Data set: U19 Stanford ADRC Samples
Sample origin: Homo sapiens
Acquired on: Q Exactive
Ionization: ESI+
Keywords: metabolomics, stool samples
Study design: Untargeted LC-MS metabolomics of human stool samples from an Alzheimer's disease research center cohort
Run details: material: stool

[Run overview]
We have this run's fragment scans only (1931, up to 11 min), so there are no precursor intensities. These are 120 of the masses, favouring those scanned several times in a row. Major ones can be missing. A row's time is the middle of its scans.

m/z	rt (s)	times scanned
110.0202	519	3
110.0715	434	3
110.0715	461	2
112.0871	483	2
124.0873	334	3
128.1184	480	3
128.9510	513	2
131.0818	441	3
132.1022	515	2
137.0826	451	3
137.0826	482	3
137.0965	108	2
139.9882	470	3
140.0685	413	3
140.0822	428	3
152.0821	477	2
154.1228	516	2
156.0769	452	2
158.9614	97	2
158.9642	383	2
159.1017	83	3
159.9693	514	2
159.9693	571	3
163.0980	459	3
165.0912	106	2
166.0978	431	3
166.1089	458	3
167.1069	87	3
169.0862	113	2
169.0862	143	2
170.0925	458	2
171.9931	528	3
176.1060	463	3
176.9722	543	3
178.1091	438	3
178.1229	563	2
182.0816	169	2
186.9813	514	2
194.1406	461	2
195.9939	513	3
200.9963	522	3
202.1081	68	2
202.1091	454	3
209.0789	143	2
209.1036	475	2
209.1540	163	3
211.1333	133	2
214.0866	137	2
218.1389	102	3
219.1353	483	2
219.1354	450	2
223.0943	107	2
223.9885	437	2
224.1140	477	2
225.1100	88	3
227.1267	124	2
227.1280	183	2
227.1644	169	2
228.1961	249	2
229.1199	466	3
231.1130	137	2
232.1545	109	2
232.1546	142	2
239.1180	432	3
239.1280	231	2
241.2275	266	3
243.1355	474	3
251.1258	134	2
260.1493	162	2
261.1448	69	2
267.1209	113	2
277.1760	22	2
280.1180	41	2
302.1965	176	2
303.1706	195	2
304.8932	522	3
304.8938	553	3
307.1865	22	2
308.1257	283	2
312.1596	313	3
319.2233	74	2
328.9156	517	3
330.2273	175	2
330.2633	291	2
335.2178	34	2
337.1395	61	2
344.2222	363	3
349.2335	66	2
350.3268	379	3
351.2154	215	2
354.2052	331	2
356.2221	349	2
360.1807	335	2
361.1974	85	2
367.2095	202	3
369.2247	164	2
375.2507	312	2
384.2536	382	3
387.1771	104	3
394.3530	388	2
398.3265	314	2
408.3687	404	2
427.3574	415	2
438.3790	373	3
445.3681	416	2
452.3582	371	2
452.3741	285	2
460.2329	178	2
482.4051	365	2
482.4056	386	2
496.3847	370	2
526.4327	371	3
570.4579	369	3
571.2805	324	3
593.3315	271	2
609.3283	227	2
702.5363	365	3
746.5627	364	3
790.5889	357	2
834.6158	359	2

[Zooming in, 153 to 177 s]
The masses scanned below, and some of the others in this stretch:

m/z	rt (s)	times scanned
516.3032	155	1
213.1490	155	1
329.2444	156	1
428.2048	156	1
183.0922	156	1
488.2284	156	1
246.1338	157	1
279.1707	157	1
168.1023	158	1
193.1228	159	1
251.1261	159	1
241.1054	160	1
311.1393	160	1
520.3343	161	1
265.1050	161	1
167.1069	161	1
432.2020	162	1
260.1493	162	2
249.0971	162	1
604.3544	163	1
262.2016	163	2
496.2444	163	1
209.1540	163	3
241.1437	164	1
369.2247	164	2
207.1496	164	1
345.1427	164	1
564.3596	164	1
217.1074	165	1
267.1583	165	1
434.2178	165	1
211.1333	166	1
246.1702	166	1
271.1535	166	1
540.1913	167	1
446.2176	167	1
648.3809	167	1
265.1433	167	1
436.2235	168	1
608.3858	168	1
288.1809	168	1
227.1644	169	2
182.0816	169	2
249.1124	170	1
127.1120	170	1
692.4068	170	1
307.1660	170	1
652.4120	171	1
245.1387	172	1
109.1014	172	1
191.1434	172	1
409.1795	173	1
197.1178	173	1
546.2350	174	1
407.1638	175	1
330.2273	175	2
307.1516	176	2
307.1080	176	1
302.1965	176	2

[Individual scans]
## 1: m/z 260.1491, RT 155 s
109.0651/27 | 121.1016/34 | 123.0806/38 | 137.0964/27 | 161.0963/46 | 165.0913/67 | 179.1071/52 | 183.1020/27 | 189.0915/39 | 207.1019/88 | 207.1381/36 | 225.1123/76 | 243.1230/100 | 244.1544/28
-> The ion is C12H22NO5+.
Peak formulas, by exact mass: 109.0651 C7H9O+ (loss of C5H13NO4) | 121.1016 C9H13+ (loss of C3H9NO5) | 123.0806 C8H11O+ (loss of C4H11NO4) | 137.0964 C9H13O+ (loss of C3H9NO4) | 161.0963 C11H13O+ | 165.0913 C10H13O2+ | 179.1071 C11H15O2+ | 183.1020 C10H15O3+ (loss of C2H7NO2) | 189.0915 C12H13O2+ | 207.1019 C12H15O3+ (loss of 2 H2O + NH3) | 225.1123 C12H17O4+ (loss of H2O + NH3) | 243.1230 C12H19O5+ (loss of NH3)

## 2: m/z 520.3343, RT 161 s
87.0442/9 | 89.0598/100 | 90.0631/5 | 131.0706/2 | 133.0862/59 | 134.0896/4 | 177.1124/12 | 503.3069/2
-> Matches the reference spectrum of undecaethylene glycol. Formula C22H46O12, ion [M+NH4]+, structure OCCOCCOCCOCCOCCOCCOCCOCCOCCOCCOCCO.
Peak formulas, by exact mass: 87.0442 C4H7O2+ | 89.0598 C4H9O2+ (*CCOCCO) | 131.0706 C6H11O3+ | 133.0862 C6H13O3+ (*CCOCCOCCO) | 177.1124 C8H17O4+ (*CCOCCOCCOCCO) | 503.3069 C22H47O12+ (loss of NH3)

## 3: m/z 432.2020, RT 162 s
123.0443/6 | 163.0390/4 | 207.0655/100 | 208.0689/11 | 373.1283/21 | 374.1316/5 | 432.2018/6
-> Tentative composition C23H30NO7+.
Peak formulas, by exact mass: 123.0443 C7H7O2+ | 163.0390 C9H7O3+ | 207.0655 C11H11O4+ | 373.1283 C20H21O7+ (loss of C3H9N) | 432.2018 C23H30NO7+ (precursor)

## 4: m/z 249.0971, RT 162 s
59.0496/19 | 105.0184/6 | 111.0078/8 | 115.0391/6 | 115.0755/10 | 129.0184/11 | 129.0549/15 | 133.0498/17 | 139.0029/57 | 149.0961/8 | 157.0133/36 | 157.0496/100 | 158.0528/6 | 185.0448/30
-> Likely formula C10H16O7 ([M+H]+, ion C10H17O7+). Likely class: Carboxylic acids and derivatives.
Peak formulas, by exact mass: 59.0496 C3H7O+ (loss of C7H10O6) | 105.0184 C3H5O4+ (loss of C7H12O3) | 111.0078 C5H3O3+ | 115.0391 C5H7O3+ (loss of C5H10O4) | 115.0755 C6H11O2+ (loss of C4H6O5) | 129.0184 C5H5O4+ (loss of C5H12O3) | 129.0549 C6H9O3+ (loss of C4H8O4) | 133.0498 C5H9O4+ (loss of C5H8O3) | 157.0496 C7H9O4+ (loss of C3H8O3) | 185.0448 C8H9O5+

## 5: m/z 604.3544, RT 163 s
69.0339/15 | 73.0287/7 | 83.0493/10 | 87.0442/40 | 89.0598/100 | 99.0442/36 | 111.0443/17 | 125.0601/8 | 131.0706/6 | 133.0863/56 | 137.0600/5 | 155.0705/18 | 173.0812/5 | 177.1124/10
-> Likely formula C26H50O14 ([M+NH4]+, ion C26H54NO14+).
Peak formulas, by exact mass: 69.0339 C4H5O+ | 73.0287 C3H5O2+ | 83.0493 C5H7O+ | 87.0442 C4H7O2+ | 89.0598 C4H9O2+ | 99.0442 C5H7O2+ | 111.0443 C6H7O2+ | 125.0601 C7H9O2+ | 131.0706 C6H11O3+ | 133.0863 C6H13O3+ | 137.0600 C8H9O2+ | 155.0705 C8H11O3+ | 173.0812 C8H13O4+ | 177.1124 C8H17O4+

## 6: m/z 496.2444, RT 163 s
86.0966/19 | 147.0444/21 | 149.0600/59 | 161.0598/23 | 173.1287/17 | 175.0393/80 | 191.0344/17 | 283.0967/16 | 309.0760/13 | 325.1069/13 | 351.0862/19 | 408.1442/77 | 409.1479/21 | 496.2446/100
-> Likely formula C27H33N3O6 ([M+H]+, ion C27H34N3O6+).
Possible structures for C27H33N3O6 [M+H]+ (probability): COc1ccc2cc1Oc1cc(cc(OC)c1O)C=CC(=O)NCCCCNCCCNC(=O)C=C2, p=0.07 | COc1cc2ccc1Oc1cc(cc(OC)c1O)C=CC(=O)NCCCCNCCCNC(=O)C=C2 (in silico), p=0.05 | COc1c2ccc(c1OC)Oc1cc(ccc1O)C=CC(=O)NCCCNCCCCNC(=O)C=C2, p=0.04 | not listed, p=0.84
Peak formulas, by exact mass: 86.0966 C5H12N+ | 147.0444 C9H7O2+ | 149.0600 C9H9O2+ | 161.0598 C10H9O2+ | 173.1287 C8H17N2O2+ | 175.0393 C10H7O3+ | 191.0344 C10H7O4+ | 283.0967 C17H15O4+ | 309.0760 C18H13O5+ (loss of C9H21N3O) | 325.1069 C19H17O5+ (loss of C8H17N3O) | 351.0862 C20H15O6+ (loss of C7H19N3) | 408.1442 C23H22NO6+ (loss of C4H12N2) | 496.2446 C27H34N3O6+ (precursor)

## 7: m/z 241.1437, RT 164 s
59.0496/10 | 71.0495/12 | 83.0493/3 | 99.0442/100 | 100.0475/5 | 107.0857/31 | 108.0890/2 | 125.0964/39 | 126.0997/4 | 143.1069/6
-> Likely formula C13H20O4 ([M+H]+, ion C13H21O4+).
Possible structures for C13H20O4 [M+H]+ (probability): 6,6-dimethylundecane-2,5,7,10-tetrone, CC(=O)CCC(=O)C(C)(C)C(=O)CCC(C)=O (in silico), p=0.13 | tridecane-2,5,9,12-tetrone, CC(=O)CCC(=O)CCCC(=O)CCC(C)=O, p=0.08 | CC12CCC3(OO1)C(C)(C)CCC(=O)C3(C)O2, p=0.03 | not listed, p=0.76
Peak formulas, by exact mass: 59.0496 C3H7O+ (loss of C10H14O3) | 71.0495 C4H7O+ (loss of C9H14O3) | 99.0442 C5H7O2+ (loss of C8H14O2) | 107.0857 C8H11+ (loss of C5H10O4) | 125.0964 C8H13O+ (loss of C5H8O3) | 143.1069 C8H15O2+ (loss of C5H6O2)

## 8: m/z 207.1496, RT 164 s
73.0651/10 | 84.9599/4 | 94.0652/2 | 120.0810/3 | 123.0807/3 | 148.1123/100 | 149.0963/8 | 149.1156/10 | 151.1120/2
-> The ion is C12H19N2O+.
Peak formulas, by exact mass: 73.0651 C4H9O+ (loss of C8H10N2) | 148.1123 C10H14N+ (loss of C2H5NO) | 149.0963 C10H13O+ (loss of C2H6N2)

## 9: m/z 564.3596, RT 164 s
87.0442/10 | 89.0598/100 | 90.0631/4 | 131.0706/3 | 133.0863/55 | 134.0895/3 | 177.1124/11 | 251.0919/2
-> Neutral formula C24H50O13 ([M+NH4]+); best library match dodecaethylene glycol, SMILES OCCOCCOCCOCCOCCOCCOCCOCCOCCOCCOCCOCCO.
Peak formulas, by exact mass: 87.0442 C4H7O2+ | 89.0598 C4H9O2+ (*CCOCCO) | 131.0706 C6H11O3+ | 133.0863 C6H13O3+ (*CCOCCOCCO) | 177.1124 C8H17O4+ (*CCOCCOCCOCCO)

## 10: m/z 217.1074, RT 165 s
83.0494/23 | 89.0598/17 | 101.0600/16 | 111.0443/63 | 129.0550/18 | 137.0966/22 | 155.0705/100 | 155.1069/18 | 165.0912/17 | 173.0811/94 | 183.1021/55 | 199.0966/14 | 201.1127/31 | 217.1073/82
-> Tentative composition C10H17O5+.
Peak formulas, by exact mass: 83.0494 C5H7O+ (loss of C5H10O4) | 89.0598 C4H9O2+ (loss of C6H8O3) | 101.0600 C5H9O2+ (loss of C5H8O3) | 111.0443 C6H7O2+ (loss of C4H10O3) | 129.0550 C6H9O3+ (loss of C4H8O2) | 137.0966 C9H13O+ (loss of CH4O4) | 155.0705 C8H11O3+ (loss of C2H6O2) | 155.1069 C9H15O2+ (loss of CH2O3) | 173.0811 C8H13O4+ (loss of C2H4O) | 199.0966 C10H15O4+ (loss of H2O) | 217.1073 C10H17O5+ (precursor)

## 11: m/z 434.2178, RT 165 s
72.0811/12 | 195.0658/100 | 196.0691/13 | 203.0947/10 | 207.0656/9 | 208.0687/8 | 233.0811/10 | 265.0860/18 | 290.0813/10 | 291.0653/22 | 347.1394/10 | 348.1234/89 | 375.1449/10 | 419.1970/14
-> Tentative composition C23H32NO7+.

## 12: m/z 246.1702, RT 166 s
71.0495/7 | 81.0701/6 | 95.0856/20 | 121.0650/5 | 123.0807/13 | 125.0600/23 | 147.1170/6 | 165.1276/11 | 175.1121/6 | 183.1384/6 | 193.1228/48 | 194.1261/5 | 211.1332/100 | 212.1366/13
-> Likely formula C12H20O4 ([M+NH4]+, ion C12H24NO4+).
Peak formulas, by exact mass: 71.0495 C4H7O+ (loss of C8H17NO3) | 81.0701 C6H9+ (loss of C6H15NO4) | 95.0856 C7H11+ (loss of C5H13NO4) | 121.0650 C8H9O+ | 123.0807 C8H11O+ | 125.0600 C7H9O2+ | 147.1170 C11H15+ | 165.1276 C11H17O+ | 175.1121 C12H15O+ | 183.1384 C11H19O2+ (loss of CH5NO2) | 193.1228 C12H17O2+ (loss of 2 H2O + NH3) | 211.1332 C12H19O3+ (loss of H2O + NH3)

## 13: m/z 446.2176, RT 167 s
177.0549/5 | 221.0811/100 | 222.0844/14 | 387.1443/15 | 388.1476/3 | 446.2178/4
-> Tentative composition C24H32NO7+.
Peak formulas, by exact mass: 177.0549 C10H9O3+ | 221.0811 C12H13O4+ | 387.1443 C21H23O7+ (loss of C3H9N) | 446.2178 C24H32NO7+ (precursor)

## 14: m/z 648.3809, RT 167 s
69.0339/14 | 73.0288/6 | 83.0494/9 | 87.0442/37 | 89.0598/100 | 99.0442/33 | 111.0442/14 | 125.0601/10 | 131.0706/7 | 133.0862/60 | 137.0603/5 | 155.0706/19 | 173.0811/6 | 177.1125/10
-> Likely formula C28H54O15 ([M+NH4]+, ion C28H58NO15+).
Possible structures for C28H54O15 [M+NH4]+ (probability): OCCOCCOCCOCCOCCOCCOC1COC2C(OCCOCCOCCOCCOCCO)COC12 (in silico), p=0.14 | not listed, p=0.86
Peak formulas, by exact mass: 69.0339 C4H5O+ | 73.0288 C3H5O2+ | 83.0494 C5H7O+ | 87.0442 C4H7O2+ | 89.0598 C4H9O2+ | 99.0442 C5H7O2+ | 111.0442 C6H7O2+ | 125.0601 C7H9O2+ | 131.0706 C6H11O3+ | 133.0862 C6H13O3+ | 137.0603 C8H9O2+ | 155.0706 C8H11O3+ | 173.0811 C8H13O4+ | 177.1125 C8H17O4+

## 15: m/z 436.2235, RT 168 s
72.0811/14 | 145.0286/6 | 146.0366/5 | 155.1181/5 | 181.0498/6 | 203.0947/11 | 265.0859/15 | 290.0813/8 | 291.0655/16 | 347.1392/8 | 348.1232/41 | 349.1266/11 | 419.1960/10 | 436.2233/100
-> Likely formula C25H29N3O4 ([M+H]+, ion C25H30N3O4+).
Possible structures for C25H29N3O4 [M+H]+ (probability): Cadabicine, O=C1C=Cc2ccc(O)c(c2)Oc2ccc(cc2)C=CC(=O)NCCCNCCCCN1, p=0.28 | O=C1C=Cc2ccc(cc2)Oc2cc(ccc2O)C=CC(=O)NCCCNCCCCN1 (in silico), p=0.08 | not listed, p=0.64
Peak formulas, by exact mass: 72.0811 C4H10N+ | 145.0286 C9H5O2+ | 146.0366 C9H6O2+• | 155.1181 C8H15N2O+ | 181.0498 C9H9O4+ | 203.0947 C12H13NO2+• | 265.0859 C17H13O3+ (loss of C8H17N3O) | 290.0813 C18H12NO3+ (loss of C7H18N2O) | 291.0655 C18H11O4+ (loss of C7H19N3) | 347.1392 C21H19N2O3+ (loss of C4H11NO) | 348.1232 C21H18NO4+ (loss of C4H12N2) | 419.1960 C25H27N2O4+ (loss of NH3) | 436.2233 C25H30N3O4+ (precursor)

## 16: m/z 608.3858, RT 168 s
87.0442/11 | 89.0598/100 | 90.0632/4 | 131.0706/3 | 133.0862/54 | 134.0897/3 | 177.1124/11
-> C26H54O14, [M+NH4]+: HO-PEG13-OH or an isomer (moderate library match). OCCOCCOCCOCCOCCOCCOCCOCCOCCOCCOCCOCCOCCO.
Peak formulas, by exact mass: 87.0442 C4H7O2+ | 89.0598 C4H9O2+ | 133.0862 C6H13O3+ | 177.1124 C8H17O4+

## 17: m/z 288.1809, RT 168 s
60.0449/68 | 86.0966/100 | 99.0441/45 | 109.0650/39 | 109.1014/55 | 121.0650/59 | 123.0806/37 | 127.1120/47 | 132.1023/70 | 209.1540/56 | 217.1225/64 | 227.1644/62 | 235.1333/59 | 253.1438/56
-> The ion is C14H26NO5+.
Peak formulas, by exact mass: 99.0441 C5H7O2+ (loss of C9H19NO3) | 109.0650 C7H9O+ (loss of C7H17NO4) | 109.1014 C8H13+ (loss of C6H13NO5) | 121.0650 C8H9O+ | 123.0806 C8H11O+ (loss of C6H15NO4) | 127.1120 C8H15O+ (loss of C6H11NO4) | 209.1540 C13H21O2+ (loss of CH5NO3) | 217.1225 C14H17O2+ | 227.1644 C13H23O3+ (loss of CH3NO2) | 235.1333 C14H19O3+ (loss of 2 H2O + NH3) | 253.1438 C14H21O4+ (loss of H2O + NH3)

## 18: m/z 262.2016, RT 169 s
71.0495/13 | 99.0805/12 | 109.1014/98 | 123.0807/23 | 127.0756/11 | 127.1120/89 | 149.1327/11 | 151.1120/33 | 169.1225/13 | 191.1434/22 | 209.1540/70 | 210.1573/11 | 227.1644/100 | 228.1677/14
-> Likely formula C13H24O4 ([M+NH4]+, ion C13H28NO4+).
Possible structures for C13H24O4 [M+NH4]+ (probability): CC(=O)CCC(O)C1(C)CCC(C(C)(C)O)O1, p=0.11 | not listed, p=0.89
Peak formulas, by exact mass: 71.0495 C4H7O+ (loss of C9H21NO3) | 99.0805 C6H11O+ (loss of C7H17NO3) | 109.1014 C8H13+ | 123.0807 C8H11O+ | 127.0756 C7H11O2+ | 127.1120 C8H15O+ (loss of C5H13NO3) | 149.1327 C11H17+ | 151.1120 C10H15O+ | 169.1225 C10H17O2+ | 191.1434 C13H19O+ | 209.1540 C13H21O2+ (loss of 2 H2O + NH3) | 227.1644 C13H23O3+ (loss of H2O + NH3)

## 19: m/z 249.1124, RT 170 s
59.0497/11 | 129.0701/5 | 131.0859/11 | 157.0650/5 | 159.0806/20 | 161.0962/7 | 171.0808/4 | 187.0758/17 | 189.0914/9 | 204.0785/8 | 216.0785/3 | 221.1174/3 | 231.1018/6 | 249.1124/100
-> The ion is C14H17O4+.
Peak formulas, by exact mass: 59.0497 C3H7O+ (loss of C11H10O3) | 129.0701 C10H9+ (loss of C4H8O4) | 131.0859 C10H11+ (loss of C4H6O4) | 157.0650 C11H9O+ (loss of C3H8O3) | 159.0806 C11H11O+ (loss of C3H6O3) | 161.0962 C11H13O+ (loss of C3H4O3) | 171.0808 C12H11O+ (loss of C2H6O3) | 187.0758 C12H11O2+ (loss of C2H6O2) | 189.0914 C12H13O2+ (loss of C2H4O2) | 204.0785 C12H12O3+• | 216.0785 C13H12O3+• | 221.1174 C13H17O3+ (loss of CO) | 231.1018 C14H15O3+ (loss of H2O) | 249.1124 C14H17O4+ (precursor)

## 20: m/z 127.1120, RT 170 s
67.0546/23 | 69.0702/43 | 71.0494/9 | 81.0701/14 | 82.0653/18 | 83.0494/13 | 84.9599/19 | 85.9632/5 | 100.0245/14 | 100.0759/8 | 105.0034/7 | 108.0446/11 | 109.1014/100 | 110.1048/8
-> The ion is C8H15O+.
Possible structures for C8H14O [M+H]+ (probability): sulcatone, CC(=O)CCC=C(C)C, p=0.32 | 5-Octen-2-one, CCC=CCCC(C)=O, p=0.05 | 5-Methyl-5-hepten-2-one, CC=C(C)CCC(C)=O, p=0.05 | not listed, p=0.58
Peak formulas, by exact mass: 67.0546 C5H7+ (loss of C3H8O) | 69.0702 C5H9+ (loss of C3H6O) | 71.0494 C4H7O+ (loss of C4H8) | 81.0701 C6H9+ (loss of C2H6O) | 83.0494 C5H7O+ (loss of C3H8) | 109.1014 C8H13+ (loss of H2O)

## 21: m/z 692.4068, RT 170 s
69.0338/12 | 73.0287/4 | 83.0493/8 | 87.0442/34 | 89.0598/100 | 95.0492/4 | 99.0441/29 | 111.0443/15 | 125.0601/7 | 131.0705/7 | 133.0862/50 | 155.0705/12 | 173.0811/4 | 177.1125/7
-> Likely formula C30H58O16 ([M+NH4]+, ion C30H62NO16+).
Peak formulas, by exact mass: 69.0338 C4H5O+ | 73.0287 C3H5O2+ | 83.0493 C5H7O+ | 87.0442 C4H7O2+ | 89.0598 C4H9O2+ | 99.0441 C5H7O2+ | 111.0443 C6H7O2+ | 125.0601 C7H9O2+ | 131.0705 C6H11O3+ | 133.0862 C6H13O3+ | 155.0705 C8H11O3+ | 173.0811 C8H13O4+ | 177.1125 C8H17O4+

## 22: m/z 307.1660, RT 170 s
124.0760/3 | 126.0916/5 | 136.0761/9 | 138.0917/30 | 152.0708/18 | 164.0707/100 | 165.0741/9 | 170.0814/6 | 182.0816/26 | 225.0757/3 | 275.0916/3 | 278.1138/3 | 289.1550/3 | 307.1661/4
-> The ion is C16H23N2O4+.
Peak formulas, by exact mass: 126.0916 C7H12NO+ (loss of C9H11NO3) | 136.0761 C8H10NO+ (loss of C8H13NO3) | 138.0917 C8H12NO+ (loss of C8H11NO3) | 152.0708 C8H10NO2+ (loss of C8H13NO2) | 164.0707 C9H10NO2+ (loss of C7H13NO2) | 170.0814 C8H12NO3+ (loss of C8H11NO) | 182.0816 C9H12NO3+ (loss of C7H11NO) | 307.1661 C16H23N2O4+ (precursor)

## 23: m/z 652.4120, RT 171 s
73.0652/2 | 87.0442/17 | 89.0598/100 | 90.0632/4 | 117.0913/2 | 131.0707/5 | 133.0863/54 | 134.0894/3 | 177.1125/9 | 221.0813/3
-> [M+NH4]+ of C28H58O15. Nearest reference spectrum HO-PEG14-OH, C(COCCOCCO)OCCOCCOCCOCCOCCOCCOCCOCCOCCOCCOCCO; the fit is partial, so an isomer is as likely.
Peak formulas, by exact mass: 73.0652 C4H9O+ | 87.0442 C4H7O2+ | 89.0598 C4H9O2+ | 117.0913 C6H13O2+ | 131.0707 C6H11O3+ | 133.0863 C6H13O3+ | 177.1125 C8H17O4+

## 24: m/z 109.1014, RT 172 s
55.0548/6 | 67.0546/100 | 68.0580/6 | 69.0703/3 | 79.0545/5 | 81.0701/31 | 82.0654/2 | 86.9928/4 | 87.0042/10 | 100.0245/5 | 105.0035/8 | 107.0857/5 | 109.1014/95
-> The ion is C8H13+.
Peak formulas, by exact mass: 55.0548 C4H7+ (loss of C4H6) | 67.0546 C5H7+ (loss of C3H6) | 79.0545 C6H7+ (loss of C2H6) | 81.0701 C6H9+ (loss of C2H4) | 109.1014 C8H13+ (precursor)

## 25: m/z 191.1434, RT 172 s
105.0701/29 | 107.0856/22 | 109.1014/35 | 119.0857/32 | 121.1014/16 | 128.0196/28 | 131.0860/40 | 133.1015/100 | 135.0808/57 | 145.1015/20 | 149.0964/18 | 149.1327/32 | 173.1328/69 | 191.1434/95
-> The ion is C13H19O+.
Peak formulas, by exact mass: 105.0701 C8H9+ (loss of C5H10O) | 107.0856 C8H11+ (loss of C5H8O) | 109.1014 C8H13+ (loss of C5H6O) | 119.0857 C9H11+ (loss of C4H8O) | 121.1014 C9H13+ (loss of C4H6O) | 131.0860 C10H11+ (loss of C3H8O) | 133.1015 C10H13+ (loss of C3H6O) | 135.0808 C9H11O+ (loss of C4H8) | 145.1015 C11H13+ (loss of C2H6O) | 149.0964 C10H13O+ (loss of C3H6) | 149.1327 C11H17+ (loss of C2H2O) | 173.1328 C13H17+ (loss of H2O) | 191.1434 C13H19O+ (precursor)

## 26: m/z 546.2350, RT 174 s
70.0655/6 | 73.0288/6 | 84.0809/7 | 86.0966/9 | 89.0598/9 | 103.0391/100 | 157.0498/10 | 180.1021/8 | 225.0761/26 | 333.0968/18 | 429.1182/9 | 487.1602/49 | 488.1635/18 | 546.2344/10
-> Small ions: 157.0498 C7H9O4+, 103.0391 C4H7O3+, 89.0598 C4H9O2+, 86.0966 C5H12N+, 84.0809 C5H10N+, 73.0288 C3H5O2+, 70.0655 C4H8N+. Ranked ion formulas (unconfirmed): C28H36NO10+ 0.34.

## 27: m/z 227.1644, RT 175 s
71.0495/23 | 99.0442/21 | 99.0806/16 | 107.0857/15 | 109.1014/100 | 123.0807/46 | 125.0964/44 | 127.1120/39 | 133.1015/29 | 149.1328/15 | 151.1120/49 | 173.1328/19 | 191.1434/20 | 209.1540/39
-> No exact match. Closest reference: 7-methylidene-10-oxo-4-propan-2-ylundec-5-enoic acid, C=C(C=CC(CCC(=O)O)C(C)C)CCC(C)=O ([M+H]+ 253.1798), shifted by -26.0157 (-C2H2). 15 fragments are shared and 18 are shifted. Formula C13H22O3, [M+H]+. The scaffold is a hypothesis.
Peak formulas, by exact mass: 71.0495 C4H7O+ (loss of C9H16O2) | 99.0442 C5H7O2+ (loss of C8H16O) | 107.0857 C8H11+ (loss of C5H12O3) | 109.1014 C8H13+ (loss of C5H10O3) | 123.0807 C8H11O+ (loss of C5H12O2) | 127.1120 C8H15O+ (loss of C5H8O2) | 133.1015 C10H13+ | 149.1328 C11H17+ (loss of C2H6O3) | 151.1120 C10H15O+ (loss of C3H8O2) | 173.1328 C13H17+ (loss of 3 H2O) | 191.1434 C13H19O+ (loss of 2 H2O) | 209.1540 C13H21O2+ (loss of H2O)

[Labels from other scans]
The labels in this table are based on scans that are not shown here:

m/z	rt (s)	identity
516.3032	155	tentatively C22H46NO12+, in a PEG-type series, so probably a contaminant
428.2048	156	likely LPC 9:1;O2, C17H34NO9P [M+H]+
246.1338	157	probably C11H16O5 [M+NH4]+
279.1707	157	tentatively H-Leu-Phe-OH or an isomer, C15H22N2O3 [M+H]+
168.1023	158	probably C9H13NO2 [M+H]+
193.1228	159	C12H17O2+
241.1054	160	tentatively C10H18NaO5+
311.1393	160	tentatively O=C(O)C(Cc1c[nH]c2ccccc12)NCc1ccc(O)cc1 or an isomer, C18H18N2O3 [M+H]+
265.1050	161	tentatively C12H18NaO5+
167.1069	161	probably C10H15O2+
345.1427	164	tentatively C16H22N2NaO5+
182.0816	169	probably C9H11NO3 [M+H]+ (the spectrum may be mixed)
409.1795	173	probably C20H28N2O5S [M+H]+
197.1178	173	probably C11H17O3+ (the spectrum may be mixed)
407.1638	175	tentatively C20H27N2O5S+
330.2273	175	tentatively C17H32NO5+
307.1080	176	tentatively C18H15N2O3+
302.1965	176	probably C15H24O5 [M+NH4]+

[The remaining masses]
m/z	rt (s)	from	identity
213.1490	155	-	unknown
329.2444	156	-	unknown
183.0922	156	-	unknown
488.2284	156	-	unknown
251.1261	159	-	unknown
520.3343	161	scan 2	putatively undecaethylene glycol, C22H46O12 [M+NH4]+, usually a lab contaminant
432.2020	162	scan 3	tentatively C23H30NO7+
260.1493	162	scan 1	C12H22NO5+
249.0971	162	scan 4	probably C10H16O7 [M+H]+
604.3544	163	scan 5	probably C26H50O14 [M+NH4]+, in a PEG-type series, so probably a contaminant
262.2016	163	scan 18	probably C13H24O4 [M+NH4]+
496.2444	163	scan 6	probably C27H33N3O6 [M+H]+
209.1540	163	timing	probably [M+H-2H2O]+ of the molecule that gives 262.2016 (C13H24O4)
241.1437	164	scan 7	probably C13H20O4 [M+H]+
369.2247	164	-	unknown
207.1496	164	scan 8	C12H19N2O+
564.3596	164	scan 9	putatively dodecaethylene glycol, C24H50O13 [M+NH4]+, usually a lab contaminant
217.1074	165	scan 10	tentatively C10H17O5+
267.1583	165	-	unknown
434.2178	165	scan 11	tentatively C23H32NO7+
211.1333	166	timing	probably [M+H-H2O]+ of the molecule that gives 246.1702 (C12H20O4)
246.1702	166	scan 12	probably C12H20O4 [M+NH4]+
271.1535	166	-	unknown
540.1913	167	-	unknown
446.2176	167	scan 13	tentatively C24H32NO7+
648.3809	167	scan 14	probably C28H54O15 [M+NH4]+, in a PEG-type series, so probably a contaminant
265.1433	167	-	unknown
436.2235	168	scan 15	probably C25H29N3O4 [M+H]+
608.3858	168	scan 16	tentatively HO-PEG13-OH or an isomer, C26H54O14 [M+NH4]+, usually a lab contaminant
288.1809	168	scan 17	C14H26NO5+
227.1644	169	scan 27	probably C13H22O3 [M+H]+
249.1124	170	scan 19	C14H17O4+
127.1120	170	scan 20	C8H15O+
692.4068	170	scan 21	probably C30H58O16 [M+NH4]+, in a PEG-type series, so probably a contaminant
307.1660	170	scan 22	C16H23N2O4+
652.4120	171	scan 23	tentatively HO-PEG14-OH or an isomer, C28H58O15 [M+NH4]+, usually a lab contaminant
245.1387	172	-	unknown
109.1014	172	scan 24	C8H13+
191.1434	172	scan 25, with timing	probably [M+H-2H2O]+ of the molecule that gives 227.1644 (C13H22O3)
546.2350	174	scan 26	unknown
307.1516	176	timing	probably [M+Na]+ of the molecule that gives 302.1965 (C15H24O5)

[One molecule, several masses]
- At 163 s, 2 masses probably come from one molecule, C13H24O4: 262.2016 [M+NH4]+ and 209.1540 [M+H-2H2O]+.
- At 166 s, 2 masses probably come from one molecule, C12H20O4: 246.1702 [M+NH4]+ and 211.1333 [M+H-H2O]+.
- At 169 s, 2 masses probably come from one molecule, C13H22O3: 227.1644 [M+H]+ and 191.1434 [M+H-2H2O]+.
- At 176 s, 2 masses probably come from one molecule, C15H24O5: 302.1965 [M+NH4]+ and 307.1516 [M+Na]+.